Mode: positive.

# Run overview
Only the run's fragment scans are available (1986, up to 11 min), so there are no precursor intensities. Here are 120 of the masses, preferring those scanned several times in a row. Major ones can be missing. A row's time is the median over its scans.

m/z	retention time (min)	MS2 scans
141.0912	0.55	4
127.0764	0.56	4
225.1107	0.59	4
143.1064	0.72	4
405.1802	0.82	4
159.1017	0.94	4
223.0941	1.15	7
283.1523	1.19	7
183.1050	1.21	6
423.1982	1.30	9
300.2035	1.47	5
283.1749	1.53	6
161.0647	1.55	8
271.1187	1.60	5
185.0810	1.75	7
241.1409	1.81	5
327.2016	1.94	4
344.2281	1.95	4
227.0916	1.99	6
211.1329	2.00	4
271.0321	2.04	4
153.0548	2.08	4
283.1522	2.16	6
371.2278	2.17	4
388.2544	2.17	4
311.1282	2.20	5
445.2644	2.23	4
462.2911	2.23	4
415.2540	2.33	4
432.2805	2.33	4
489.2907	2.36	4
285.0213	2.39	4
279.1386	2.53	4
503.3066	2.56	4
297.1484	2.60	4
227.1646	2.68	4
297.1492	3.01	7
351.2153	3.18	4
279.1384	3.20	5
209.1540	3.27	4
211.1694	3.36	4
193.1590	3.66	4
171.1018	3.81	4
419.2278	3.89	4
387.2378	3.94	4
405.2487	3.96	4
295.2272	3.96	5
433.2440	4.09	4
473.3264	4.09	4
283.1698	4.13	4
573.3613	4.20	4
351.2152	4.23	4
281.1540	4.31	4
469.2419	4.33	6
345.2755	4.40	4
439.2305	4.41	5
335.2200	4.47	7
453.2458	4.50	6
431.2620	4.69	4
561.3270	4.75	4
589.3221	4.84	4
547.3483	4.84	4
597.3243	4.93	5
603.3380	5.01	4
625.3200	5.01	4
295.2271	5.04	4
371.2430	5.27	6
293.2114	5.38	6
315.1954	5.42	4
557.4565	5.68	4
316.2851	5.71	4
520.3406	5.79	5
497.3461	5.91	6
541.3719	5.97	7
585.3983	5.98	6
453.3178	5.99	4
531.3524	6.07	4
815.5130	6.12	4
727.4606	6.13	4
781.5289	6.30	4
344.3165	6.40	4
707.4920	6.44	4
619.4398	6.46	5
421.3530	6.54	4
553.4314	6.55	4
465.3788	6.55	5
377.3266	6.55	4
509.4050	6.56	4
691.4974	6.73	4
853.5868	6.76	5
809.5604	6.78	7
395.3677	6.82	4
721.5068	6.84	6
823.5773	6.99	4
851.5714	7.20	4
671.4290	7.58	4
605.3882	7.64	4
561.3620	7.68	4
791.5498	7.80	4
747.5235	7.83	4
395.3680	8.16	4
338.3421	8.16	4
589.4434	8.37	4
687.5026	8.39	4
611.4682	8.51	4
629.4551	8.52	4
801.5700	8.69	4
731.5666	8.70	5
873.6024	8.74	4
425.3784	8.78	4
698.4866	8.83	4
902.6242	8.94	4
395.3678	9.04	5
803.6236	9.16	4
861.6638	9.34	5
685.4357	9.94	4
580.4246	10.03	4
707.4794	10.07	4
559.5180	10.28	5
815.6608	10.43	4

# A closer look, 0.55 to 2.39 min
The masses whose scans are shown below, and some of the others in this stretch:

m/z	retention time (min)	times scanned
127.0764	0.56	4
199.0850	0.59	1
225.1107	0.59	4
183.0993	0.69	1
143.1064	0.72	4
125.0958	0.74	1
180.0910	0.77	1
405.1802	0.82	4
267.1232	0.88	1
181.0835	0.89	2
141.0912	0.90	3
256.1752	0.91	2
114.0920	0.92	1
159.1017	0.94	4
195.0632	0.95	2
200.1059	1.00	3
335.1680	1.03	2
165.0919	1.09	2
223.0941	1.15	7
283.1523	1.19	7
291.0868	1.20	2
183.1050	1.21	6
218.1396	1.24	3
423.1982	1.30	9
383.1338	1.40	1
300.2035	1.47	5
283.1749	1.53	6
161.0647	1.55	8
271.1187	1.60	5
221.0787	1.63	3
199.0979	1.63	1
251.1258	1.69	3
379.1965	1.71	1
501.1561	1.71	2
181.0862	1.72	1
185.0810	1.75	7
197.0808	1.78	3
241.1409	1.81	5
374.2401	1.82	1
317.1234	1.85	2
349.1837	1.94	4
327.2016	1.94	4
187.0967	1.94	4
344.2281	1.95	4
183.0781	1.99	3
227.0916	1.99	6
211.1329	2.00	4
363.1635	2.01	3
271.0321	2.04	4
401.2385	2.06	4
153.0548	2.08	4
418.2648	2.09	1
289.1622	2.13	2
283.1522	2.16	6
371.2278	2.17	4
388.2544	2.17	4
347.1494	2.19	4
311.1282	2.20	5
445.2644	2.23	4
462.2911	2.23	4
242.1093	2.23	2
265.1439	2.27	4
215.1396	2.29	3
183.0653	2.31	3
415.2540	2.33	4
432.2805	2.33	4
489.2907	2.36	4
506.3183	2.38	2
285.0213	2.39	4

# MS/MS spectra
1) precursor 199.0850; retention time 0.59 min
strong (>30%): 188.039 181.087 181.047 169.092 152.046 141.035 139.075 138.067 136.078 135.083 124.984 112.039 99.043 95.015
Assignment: No confident match or formula.

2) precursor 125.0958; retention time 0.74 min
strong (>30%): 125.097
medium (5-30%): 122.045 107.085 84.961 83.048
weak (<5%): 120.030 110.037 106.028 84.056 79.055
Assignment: The ion is C8H13O+. A better scan would help confirm this.

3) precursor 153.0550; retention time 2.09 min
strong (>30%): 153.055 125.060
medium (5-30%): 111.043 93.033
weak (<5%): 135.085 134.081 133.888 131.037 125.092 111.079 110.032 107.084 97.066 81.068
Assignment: Likely formula C8H8O3 ([M+H]+, ion C8H9O3+). A better scan would help confirm this.
Candidates for C8H8O3 [M+H]+, with the chance of each:
Vanillin, COc1cc(C=O)ccc1O, p=9%
4-methoxy-3-methyl-5-methylidenecyclopent-3-ene-1,2-dione, C=C1C(=O)C(=O)C(C)=C1OC, p=6%
5-ethylcyclohex-5-ene-1,2,4-trione, CCC1=CC(=O)C(=O)CC1=O, p=4%
not listed, p=81%
Peak assignments:
153.055 = C8H9O3+ (precursor)
125.060 = C7H9O2+
111.043 = C6H7O2+
97.066 = C6H9O+
93.033 = C6H5O+

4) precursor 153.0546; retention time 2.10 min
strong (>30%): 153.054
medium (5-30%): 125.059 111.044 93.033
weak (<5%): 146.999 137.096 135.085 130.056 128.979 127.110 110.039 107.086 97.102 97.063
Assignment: [M+H]+ of C8H8O3; best candidate, uncertain: Vanillin, COc1cc(C=O)ccc1O. A better scan would help confirm this.
Candidates for C8H8O3 [M+H]+, with the chance of each:
Vanillin, COc1cc(C=O)ccc1O, p=60%
3-methylperoxybenzaldehyde, COOc1cccc(C=O)c1, p=3%
not listed, p=37%
Peak assignments:
153.054 = C8H9O3+ (precursor)
125.059 = C7H9O2+
111.044 = C6H7O2+
93.033 = C6H5O+

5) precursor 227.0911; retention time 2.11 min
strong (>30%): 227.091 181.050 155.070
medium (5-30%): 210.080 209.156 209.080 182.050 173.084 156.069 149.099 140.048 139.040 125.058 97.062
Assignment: Likely formula C11H14O5 ([M+H]+, ion C11H15O5+).

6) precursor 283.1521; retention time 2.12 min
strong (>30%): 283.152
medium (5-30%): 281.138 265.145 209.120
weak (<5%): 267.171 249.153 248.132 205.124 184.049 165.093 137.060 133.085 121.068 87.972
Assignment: Tentative composition C13H24NaO5+. A better scan would help confirm this.

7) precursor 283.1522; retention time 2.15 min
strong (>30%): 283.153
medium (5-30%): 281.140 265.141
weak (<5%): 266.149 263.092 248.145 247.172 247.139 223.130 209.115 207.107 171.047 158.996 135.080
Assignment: Tentative composition C13H24NaO5+. A better scan would help confirm this.
Peak assignments:
283.153 = C13H24NaO5+ (precursor)
265.141 = C13H22NaO4+
223.130 = C11H20NaO3+
209.115 = C10H18NaO3+
135.080 = C9H11O+

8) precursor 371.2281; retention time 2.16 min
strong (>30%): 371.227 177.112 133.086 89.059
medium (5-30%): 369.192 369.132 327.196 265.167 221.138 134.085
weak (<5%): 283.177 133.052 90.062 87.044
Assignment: [M+H]+ of C16H34O9, probably Octaethylene glycol, OCCOCCOCCOCCOCCOCCOCCOCCO. Likely class: Organooxygen compounds.
Candidates for C16H34O9 [M+H]+, with the chance of each:
Octaethylene glycol, OCCOCCOCCOCCOCCOCCOCCOCCO, p=84%
not listed, p=16%
Peak assignments:
371.227 = C16H35O9+ (precursor)
221.138 = C10H21O5+
177.112 = C8H17O4+
133.086 = C6H13O3+
89.059 = C4H9O2+
87.044 = C4H7O2+

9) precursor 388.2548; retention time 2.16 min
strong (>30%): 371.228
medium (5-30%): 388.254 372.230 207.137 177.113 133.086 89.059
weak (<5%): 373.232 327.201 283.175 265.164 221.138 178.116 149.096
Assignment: Comes out with scan 8, and the two masses fit one molecule, C16H34O9, as [M+H]+ there and [M+NH4]+ here. [M+NH4]+ of C16H34O9, probably Octaethylene glycol, OCCOCCOCCOCCOCCOCCOCCOCCO. Likely class: Organooxygen compounds.
Candidates for C16H34O9 [M+NH4]+, with the chance of each:
Octaethylene glycol, OCCOCCOCCOCCOCCOCCOCCOCCO, p=88%
not listed, p=12%
Peak assignments:
388.254 = C16H38NO9+ (precursor)
371.228 = C16H35O9+
207.137 = C13H19O2+
133.086 = C6H13O3+
89.059 = C4H9O2+

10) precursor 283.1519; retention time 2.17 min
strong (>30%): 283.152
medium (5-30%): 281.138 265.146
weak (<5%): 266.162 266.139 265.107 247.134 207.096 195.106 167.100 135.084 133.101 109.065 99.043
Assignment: Tentative composition C13H24NaO5+. A better scan would help confirm this.

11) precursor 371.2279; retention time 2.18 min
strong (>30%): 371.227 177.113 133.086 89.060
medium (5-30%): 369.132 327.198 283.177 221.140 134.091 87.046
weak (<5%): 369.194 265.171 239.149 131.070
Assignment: The ion is C16H35O9+. A better scan would help confirm this.
Peak assignments:
371.227 = C16H35O9+ (precursor)
133.086 = C6H13O3+
89.060 = C4H9O2+

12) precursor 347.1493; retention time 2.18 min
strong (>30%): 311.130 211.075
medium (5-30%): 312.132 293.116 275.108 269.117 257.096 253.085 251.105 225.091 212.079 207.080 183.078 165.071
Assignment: Tentative composition C19H23O6+. A better scan would help confirm this.
Peak assignments:
293.116 = C19H17O3+
269.117 = C17H17O3+
257.096 = C19H13O+
253.085 = C16H13O3+
251.105 = C17H15O2+
225.091 = C15H13O2+
211.075 = C14H11O2+

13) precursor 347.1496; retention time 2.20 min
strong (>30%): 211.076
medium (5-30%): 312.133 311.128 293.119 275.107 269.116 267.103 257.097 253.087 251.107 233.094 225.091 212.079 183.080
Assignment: Tentative composition C19H23O6+. A better scan would help confirm this.

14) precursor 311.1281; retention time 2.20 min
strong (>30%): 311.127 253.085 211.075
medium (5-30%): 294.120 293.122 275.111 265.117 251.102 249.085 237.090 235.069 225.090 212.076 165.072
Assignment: Likely formula C19H18O4 ([M+H]+, ion C19H19O4+).
Peak assignments:
311.127 = C19H19O4+ (precursor)
253.085 = C16H13O3+
237.090 = C16H13O2+
225.090 = C15H13O2+
211.075 = C14H11O2+

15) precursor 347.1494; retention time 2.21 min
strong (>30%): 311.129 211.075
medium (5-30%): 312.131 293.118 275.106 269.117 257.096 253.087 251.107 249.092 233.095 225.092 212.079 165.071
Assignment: [M+H]+ of C19H22O6; a weak lead is Oc1ccc2cc1-c1cc(ccc1O)CC(O)C(O)CC(O)C(O)C2 or something close to it.
Candidates for C19H22O6 [M+H]+, with the chance of each:
Oc1ccc2cc1-c1cc(ccc1O)CC(O)C(O)CC(O)C(O)C2, p=35%
Oc1ccc2cc1-c1cc(ccc1O)CC(O)C(O)C(O)CC(O)C2, p=11%
not listed, p=54%
Peak assignments:
275.106 = C19H15O2+
269.117 = C17H17O3+
257.096 = C19H13O+
251.107 = C17H15O2+
249.092 = C17H13O2+
233.095 = C17H13O+
211.075 = C14H11O2+
165.071 = C13H9+

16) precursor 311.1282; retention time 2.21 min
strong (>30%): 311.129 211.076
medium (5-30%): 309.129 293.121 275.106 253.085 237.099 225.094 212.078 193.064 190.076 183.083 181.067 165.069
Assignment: Elutes with scan 15, and the two masses fit one molecule, C19H22O6, as [M+H]+ there and [M+H-2H2O]+ here. So this ion is probably C19H19O4+.

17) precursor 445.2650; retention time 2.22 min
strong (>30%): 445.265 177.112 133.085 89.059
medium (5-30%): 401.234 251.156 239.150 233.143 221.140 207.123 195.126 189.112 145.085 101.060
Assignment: Likely formula C19H40O11 ([M+H]+, ion C19H41O11+).
Candidates for C19H40O11 [M+H]+, with the chance of each:
OCCOCCOCCOCCOCC(O)COCCOCCOCCOCCO (in silico), p=6%
OCCOCCOCCOCCOCCOCC(O)COCCOCCOCCO (in silico), p=5%
not listed, p=89%
Peak assignments:
445.265 = C19H41O11+ (precursor)
189.112 = C9H17O4+
177.112 = C8H17O4+
145.085 = C7H13O3+
133.085 = C6H13O3+
101.060 = C5H9O2+
89.059 = C4H9O2+

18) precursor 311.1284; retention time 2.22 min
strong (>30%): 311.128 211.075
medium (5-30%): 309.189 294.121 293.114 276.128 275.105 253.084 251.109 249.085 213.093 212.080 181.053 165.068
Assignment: Comes out with scan 15, and together they fit one molecule, C19H22O6, as [M+H]+ there and [M+H-2H2O]+ here. So this ion is probably C19H19O4+.
Peak assignments:
311.128 = C19H19O4+ (precursor)
275.105 = C19H15O2+
211.075 = C14H11O2+

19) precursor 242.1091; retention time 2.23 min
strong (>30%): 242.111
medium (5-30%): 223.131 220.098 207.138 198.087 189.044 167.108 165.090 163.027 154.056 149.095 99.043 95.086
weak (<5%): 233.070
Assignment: Unknown.

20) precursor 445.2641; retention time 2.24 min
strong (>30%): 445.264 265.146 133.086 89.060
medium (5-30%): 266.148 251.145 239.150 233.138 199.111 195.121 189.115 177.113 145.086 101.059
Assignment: Likely formula C19H40O11 ([M+H]+, ion C19H41O11+). A better scan would help confirm this.
Candidates for C19H40O11 [M+H]+, with the chance of each:
OCCOCCOCCOCCOCCOCCOCCOCCOCCOCO, p=31%
OCCOCCOCCOCC(COCCOCCOCCO)OCCOCCO, p=13%
COC(O)COCCOCCOCCOCCOCCOCCOCCOCCO, p=4%
not listed, p=52%
Peak assignments:
445.264 = C19H41O11+ (precursor)
233.138 = C11H21O5+
199.111 = C14H15O+
177.113 = C8H17O4+
145.086 = C7H13O3+
133.086 = C6H13O3+
101.059 = C5H9O2+
89.060 = C4H9O2+

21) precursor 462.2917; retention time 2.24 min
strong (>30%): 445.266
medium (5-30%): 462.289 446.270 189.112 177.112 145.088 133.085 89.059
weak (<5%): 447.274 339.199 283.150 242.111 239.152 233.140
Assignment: Comes out with scan 17, and together they fit one molecule, C19H40O11, as [M+H]+ there and [M+NH4]+ here. Going by this scan only: Neutral losses: NH3 to 445.266. Fragments with one fitting formula: 89.059 C4H9O2+. Formula candidates: C23H41N3NaO5+, score 0.09.

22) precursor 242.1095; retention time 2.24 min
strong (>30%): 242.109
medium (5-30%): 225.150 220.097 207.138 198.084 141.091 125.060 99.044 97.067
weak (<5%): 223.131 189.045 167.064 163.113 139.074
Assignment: Fragments with one fitting formula: 99.044 C5H7O2+.

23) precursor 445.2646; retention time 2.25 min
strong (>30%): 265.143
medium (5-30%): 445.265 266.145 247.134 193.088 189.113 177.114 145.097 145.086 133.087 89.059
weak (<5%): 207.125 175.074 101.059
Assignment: The ion is C19H41O11+. A better scan would help confirm this. Much of the strong signal is not assigned to this ion.

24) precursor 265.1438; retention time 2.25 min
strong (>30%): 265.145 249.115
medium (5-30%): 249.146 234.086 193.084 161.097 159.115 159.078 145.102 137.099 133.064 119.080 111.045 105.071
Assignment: No annotation.

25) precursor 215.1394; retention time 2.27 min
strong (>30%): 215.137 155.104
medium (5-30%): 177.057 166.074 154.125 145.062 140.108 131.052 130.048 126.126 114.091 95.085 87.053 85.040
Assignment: Neutral losses: C2H5NO2 to 140.108. Fragments with one fitting formula: 114.091 C6H12NO+, 95.085 C7H11+.

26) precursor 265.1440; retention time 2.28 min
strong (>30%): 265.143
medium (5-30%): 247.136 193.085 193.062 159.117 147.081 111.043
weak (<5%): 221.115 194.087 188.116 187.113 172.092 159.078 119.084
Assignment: The ion is C15H21O4+.

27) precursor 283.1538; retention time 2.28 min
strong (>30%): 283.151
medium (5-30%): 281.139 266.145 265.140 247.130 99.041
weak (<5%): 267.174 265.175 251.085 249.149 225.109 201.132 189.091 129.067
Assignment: No confident match or formula.

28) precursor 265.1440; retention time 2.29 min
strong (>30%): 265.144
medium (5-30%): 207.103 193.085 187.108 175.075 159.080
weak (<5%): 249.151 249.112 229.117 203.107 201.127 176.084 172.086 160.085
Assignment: Likely formula C15H20O4 ([M+H]+, ion C15H21O4+).

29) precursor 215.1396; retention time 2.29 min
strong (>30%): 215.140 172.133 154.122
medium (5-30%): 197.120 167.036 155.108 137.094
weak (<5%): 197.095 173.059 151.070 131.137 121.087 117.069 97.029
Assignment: [M+H]+ of C10H18N2O3; best candidate, uncertain: Dethiobiotin, CC1NC(=O)NC1CCCCCC(=O)O. A better scan would help confirm this.
Candidates for C10H18N2O3 [M+H]+, with the chance of each:
Dethiobiotin, CC1NC(=O)NC1CCCCCC(=O)O, p=66%
not listed, p=34%
Peak assignments:
215.140 = C10H19N2O3+ (precursor)
172.133 = C9H18NO2+
154.122 = C9H16NO+
117.069 = C9H9+
97.029 = C5H5O2+

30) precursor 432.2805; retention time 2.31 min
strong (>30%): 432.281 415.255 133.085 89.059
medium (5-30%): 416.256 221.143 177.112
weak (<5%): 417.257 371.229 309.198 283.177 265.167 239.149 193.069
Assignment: The ion is C18H42NO10+. This ion alone may not settle the call.

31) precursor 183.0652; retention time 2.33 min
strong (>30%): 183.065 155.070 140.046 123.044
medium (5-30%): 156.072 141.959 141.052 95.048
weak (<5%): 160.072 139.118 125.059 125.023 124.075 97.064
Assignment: [M+H]+ of C9H10O4; best candidate, uncertain: Syringaldehyde, COc1cc(C=O)cc(OC)c1O. Likely class: Phenols.
Candidates for C9H10O4 [M+H]+, with the chance of each:
Syringaldehyde, COc1cc(C=O)cc(OC)c1O, p=69%
not listed, p=31%
Peak assignments:
183.065 = C9H11O4+ (precursor)
155.070 = C8H11O3+
140.046 = C7H8O3+•
125.059 = C7H9O2+
125.023 = C6H5O3+
123.044 = C7H7O2+
97.064 = C6H9O+
95.048 = C6H7O+

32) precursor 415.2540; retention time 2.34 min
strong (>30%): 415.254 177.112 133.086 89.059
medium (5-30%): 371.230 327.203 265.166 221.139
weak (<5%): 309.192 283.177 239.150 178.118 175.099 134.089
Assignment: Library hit: Nonaethylene glycol; C18H38O10; [M+H]+; OCCOCCOCCOCCOCCOCCOCCOCCOCCO. Compound class: Organic oxygen compounds > Organooxygen compounds.
Peak assignments:
415.254 = C18H39O10+ (precursor)
177.112 = C8H17O4+
133.086 = C6H13O3+
89.059 = C4H9O2+

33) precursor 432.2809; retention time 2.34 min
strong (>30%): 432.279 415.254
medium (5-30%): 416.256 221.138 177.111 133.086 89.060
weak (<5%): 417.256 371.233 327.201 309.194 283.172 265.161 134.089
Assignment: Comes out with scan 32, and together they fit one molecule, C18H38O10, as [M+H]+ there and [M+NH4]+ here. [M+NH4]+ of C18H38O10, probably Nonaethylene glycol, OCCOCCOCCOCCOCCOCCOCCOCCOCCO. Likely class: Organooxygen compounds.
Candidates for C18H38O10 [M+NH4]+, with the chance of each:
Nonaethylene glycol, OCCOCCOCCOCCOCCOCCOCCOCCOCCO, p=87%
not listed, p=13%
Peak assignments:
432.279 = C18H42NO10+ (precursor)
415.254 = C18H39O10+
221.138 = C10H21O5+
133.086 = C6H13O3+
89.060 = C4H9O2+

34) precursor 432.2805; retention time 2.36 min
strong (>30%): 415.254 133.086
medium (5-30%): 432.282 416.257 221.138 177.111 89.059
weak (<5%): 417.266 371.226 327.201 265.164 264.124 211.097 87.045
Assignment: Comes out with scan 32, and the two masses fit one molecule, C18H38O10, as [M+H]+ there and [M+NH4]+ here. [M+NH4]+ of C18H38O10, probably Nonaethylene glycol, OCCOCCOCCOCCOCCOCCOCCOCCOCCO. Likely class: Organooxygen compounds.
Candidates for C18H38O10 [M+NH4]+, with the chance of each:
Nonaethylene glycol, OCCOCCOCCOCCOCCOCCOCCOCCOCCO, p=87%
not listed, p=13%
Peak assignments:
432.282 = C18H42NO10+ (precursor)
415.254 = C18H39O10+
327.201 = C14H31O8+
221.138 = C10H21O5+
177.111 = C8H17O4+
133.086 = C6H13O3+
89.059 = C4H9O2+

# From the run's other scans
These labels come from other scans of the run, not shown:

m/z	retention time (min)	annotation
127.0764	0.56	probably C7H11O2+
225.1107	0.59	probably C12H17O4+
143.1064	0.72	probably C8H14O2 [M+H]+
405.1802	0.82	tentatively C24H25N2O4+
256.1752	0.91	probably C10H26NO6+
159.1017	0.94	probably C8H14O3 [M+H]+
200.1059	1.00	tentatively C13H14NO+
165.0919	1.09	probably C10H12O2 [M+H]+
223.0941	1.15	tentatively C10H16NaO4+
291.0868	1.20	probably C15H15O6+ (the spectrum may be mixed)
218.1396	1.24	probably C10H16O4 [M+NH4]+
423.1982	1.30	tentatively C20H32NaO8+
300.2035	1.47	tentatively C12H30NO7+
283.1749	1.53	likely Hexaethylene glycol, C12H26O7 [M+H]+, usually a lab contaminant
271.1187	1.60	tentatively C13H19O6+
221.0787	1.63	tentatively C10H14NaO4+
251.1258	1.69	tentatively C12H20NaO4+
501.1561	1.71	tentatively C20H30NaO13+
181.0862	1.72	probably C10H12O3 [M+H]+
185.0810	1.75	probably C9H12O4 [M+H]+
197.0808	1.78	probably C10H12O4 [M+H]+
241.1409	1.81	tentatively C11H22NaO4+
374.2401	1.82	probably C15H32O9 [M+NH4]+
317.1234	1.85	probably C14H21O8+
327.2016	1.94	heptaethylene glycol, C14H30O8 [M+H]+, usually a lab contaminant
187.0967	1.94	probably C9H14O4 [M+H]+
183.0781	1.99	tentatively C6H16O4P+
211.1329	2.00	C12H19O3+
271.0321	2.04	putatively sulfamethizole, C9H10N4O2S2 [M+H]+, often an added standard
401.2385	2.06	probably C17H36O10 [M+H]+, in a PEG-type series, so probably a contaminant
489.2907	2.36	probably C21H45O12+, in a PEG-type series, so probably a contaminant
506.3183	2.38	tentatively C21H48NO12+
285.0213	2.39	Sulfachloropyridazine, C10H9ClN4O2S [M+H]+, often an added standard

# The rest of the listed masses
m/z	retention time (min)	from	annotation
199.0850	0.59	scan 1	unassigned
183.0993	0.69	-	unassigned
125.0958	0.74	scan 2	probably C8H13O+
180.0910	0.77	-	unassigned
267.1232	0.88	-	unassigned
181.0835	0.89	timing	probably [M+Na]+ of the molecule that gives 159.1017 (C8H14O3)
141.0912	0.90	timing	probably [M+H-H2O]+ of the molecule that gives 159.1017 (C8H14O3)
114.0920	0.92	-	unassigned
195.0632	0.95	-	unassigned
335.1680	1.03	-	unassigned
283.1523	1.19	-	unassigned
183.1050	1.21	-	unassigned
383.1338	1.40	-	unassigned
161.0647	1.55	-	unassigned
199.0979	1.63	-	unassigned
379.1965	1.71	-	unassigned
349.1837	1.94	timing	probably [M+Na]+ of the molecule that gives 327.2016 (heptaethylene glycol), usually a lab contaminant
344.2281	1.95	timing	probably [M+NH4]+ of the molecule that gives 327.2016 (heptaethylene glycol), usually a lab contaminant
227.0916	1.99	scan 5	probably C11H14O5 [M+H]+
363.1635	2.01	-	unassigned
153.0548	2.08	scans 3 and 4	tentatively Vanillin, C8H8O3 [M+H]+
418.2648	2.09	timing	probably [M+NH4]+ of the molecule that gives 401.2385 (C17H36O10), in a PEG-type series, so probably a contaminant
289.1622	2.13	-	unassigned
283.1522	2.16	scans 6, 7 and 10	tentatively C13H24NaO5+
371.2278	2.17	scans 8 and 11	likely Octaethylene glycol, C16H34O9 [M+H]+, usually a lab contaminant
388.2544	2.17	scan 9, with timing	probably [M+NH4]+ of the molecule that gives 371.2278 (likely Octaethylene glycol), usually a lab contaminant
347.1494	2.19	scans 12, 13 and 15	tentatively Oc1ccc2cc1-c1cc(ccc1O)CC(O)C(O)CC(O)C(O)C2 or an isomer, C19H22O6 [M+H]+
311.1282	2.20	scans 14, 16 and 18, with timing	probably [M+H-2H2O]+ of the molecule that gives 347.1494 (tentatively Oc1ccc2cc1-c1cc(ccc1O)CC(O)C(O)CC(O)C(O)C2 or an isomer)
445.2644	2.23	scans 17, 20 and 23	probably C19H40O11 [M+H]+, in a PEG-type series, so probably a contaminant
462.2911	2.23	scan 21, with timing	probably [M+NH4]+ of the molecule that gives 445.2644 (C19H40O11), in a PEG-type series, so probably a contaminant
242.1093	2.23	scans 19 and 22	unassigned
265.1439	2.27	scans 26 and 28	probably C15H20O4 [M+H]+
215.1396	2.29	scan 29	tentatively Dethiobiotin, C10H18N2O3 [M+H]+
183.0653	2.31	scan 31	tentatively Syringaldehyde, C9H10O4 [M+H]+
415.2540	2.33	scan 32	putatively Nonaethylene glycol, C18H38O10 [M+H]+, usually a lab contaminant
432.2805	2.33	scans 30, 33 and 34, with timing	probably [M+NH4]+ of the molecule that gives 415.2540 (putatively Nonaethylene glycol), usually a lab contaminant

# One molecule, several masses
- At 0.94 min, 3 masses probably come from one molecule, C8H14O3: 159.1017 [M+H]+, 181.0835 [M+Na]+ and 141.0912 [M+H-H2O]+.
- At 1.94 min, 3 masses probably come from one molecule, heptaethylene glycol (C14H30O8), usually a lab contaminant: 327.2016 [M+H]+, 349.1837 [M+Na]+ and 344.2281 [M+NH4]+.
- At 2.06 min, 2 masses probably come from one molecule, C17H36O10, in a PEG-type series, so probably a contaminant: 401.2385 [M+H]+ and 418.2648 [M+NH4]+.
- At 2.17 min, 2 masses probably come from one molecule, likely Octaethylene glycol (C16H34O9), usually a lab contaminant: 371.2278 [M+H]+ and 388.2544 [M+NH4]+.
- At 2.19 min, 2 masses probably come from one molecule, tentatively Oc1ccc2cc1-c1cc(ccc1O)CC(O)C(O)CC(O)C(O)C2 or an isomer (C19H22O6): 347.1494 [M+H]+ and 311.1282 [M+H-2H2O]+.
- At 2.23 min, 2 masses probably come from one molecule, C19H40O11, in a PEG-type series, so probably a contaminant: 445.2644 [M+H]+ and 462.2911 [M+NH4]+.
- At 2.33 min, 2 masses probably come from one molecule, putatively Nonaethylene glycol (C18H38O10), usually a lab contaminant: 415.2540 [M+H]+ and 432.2805 [M+NH4]+.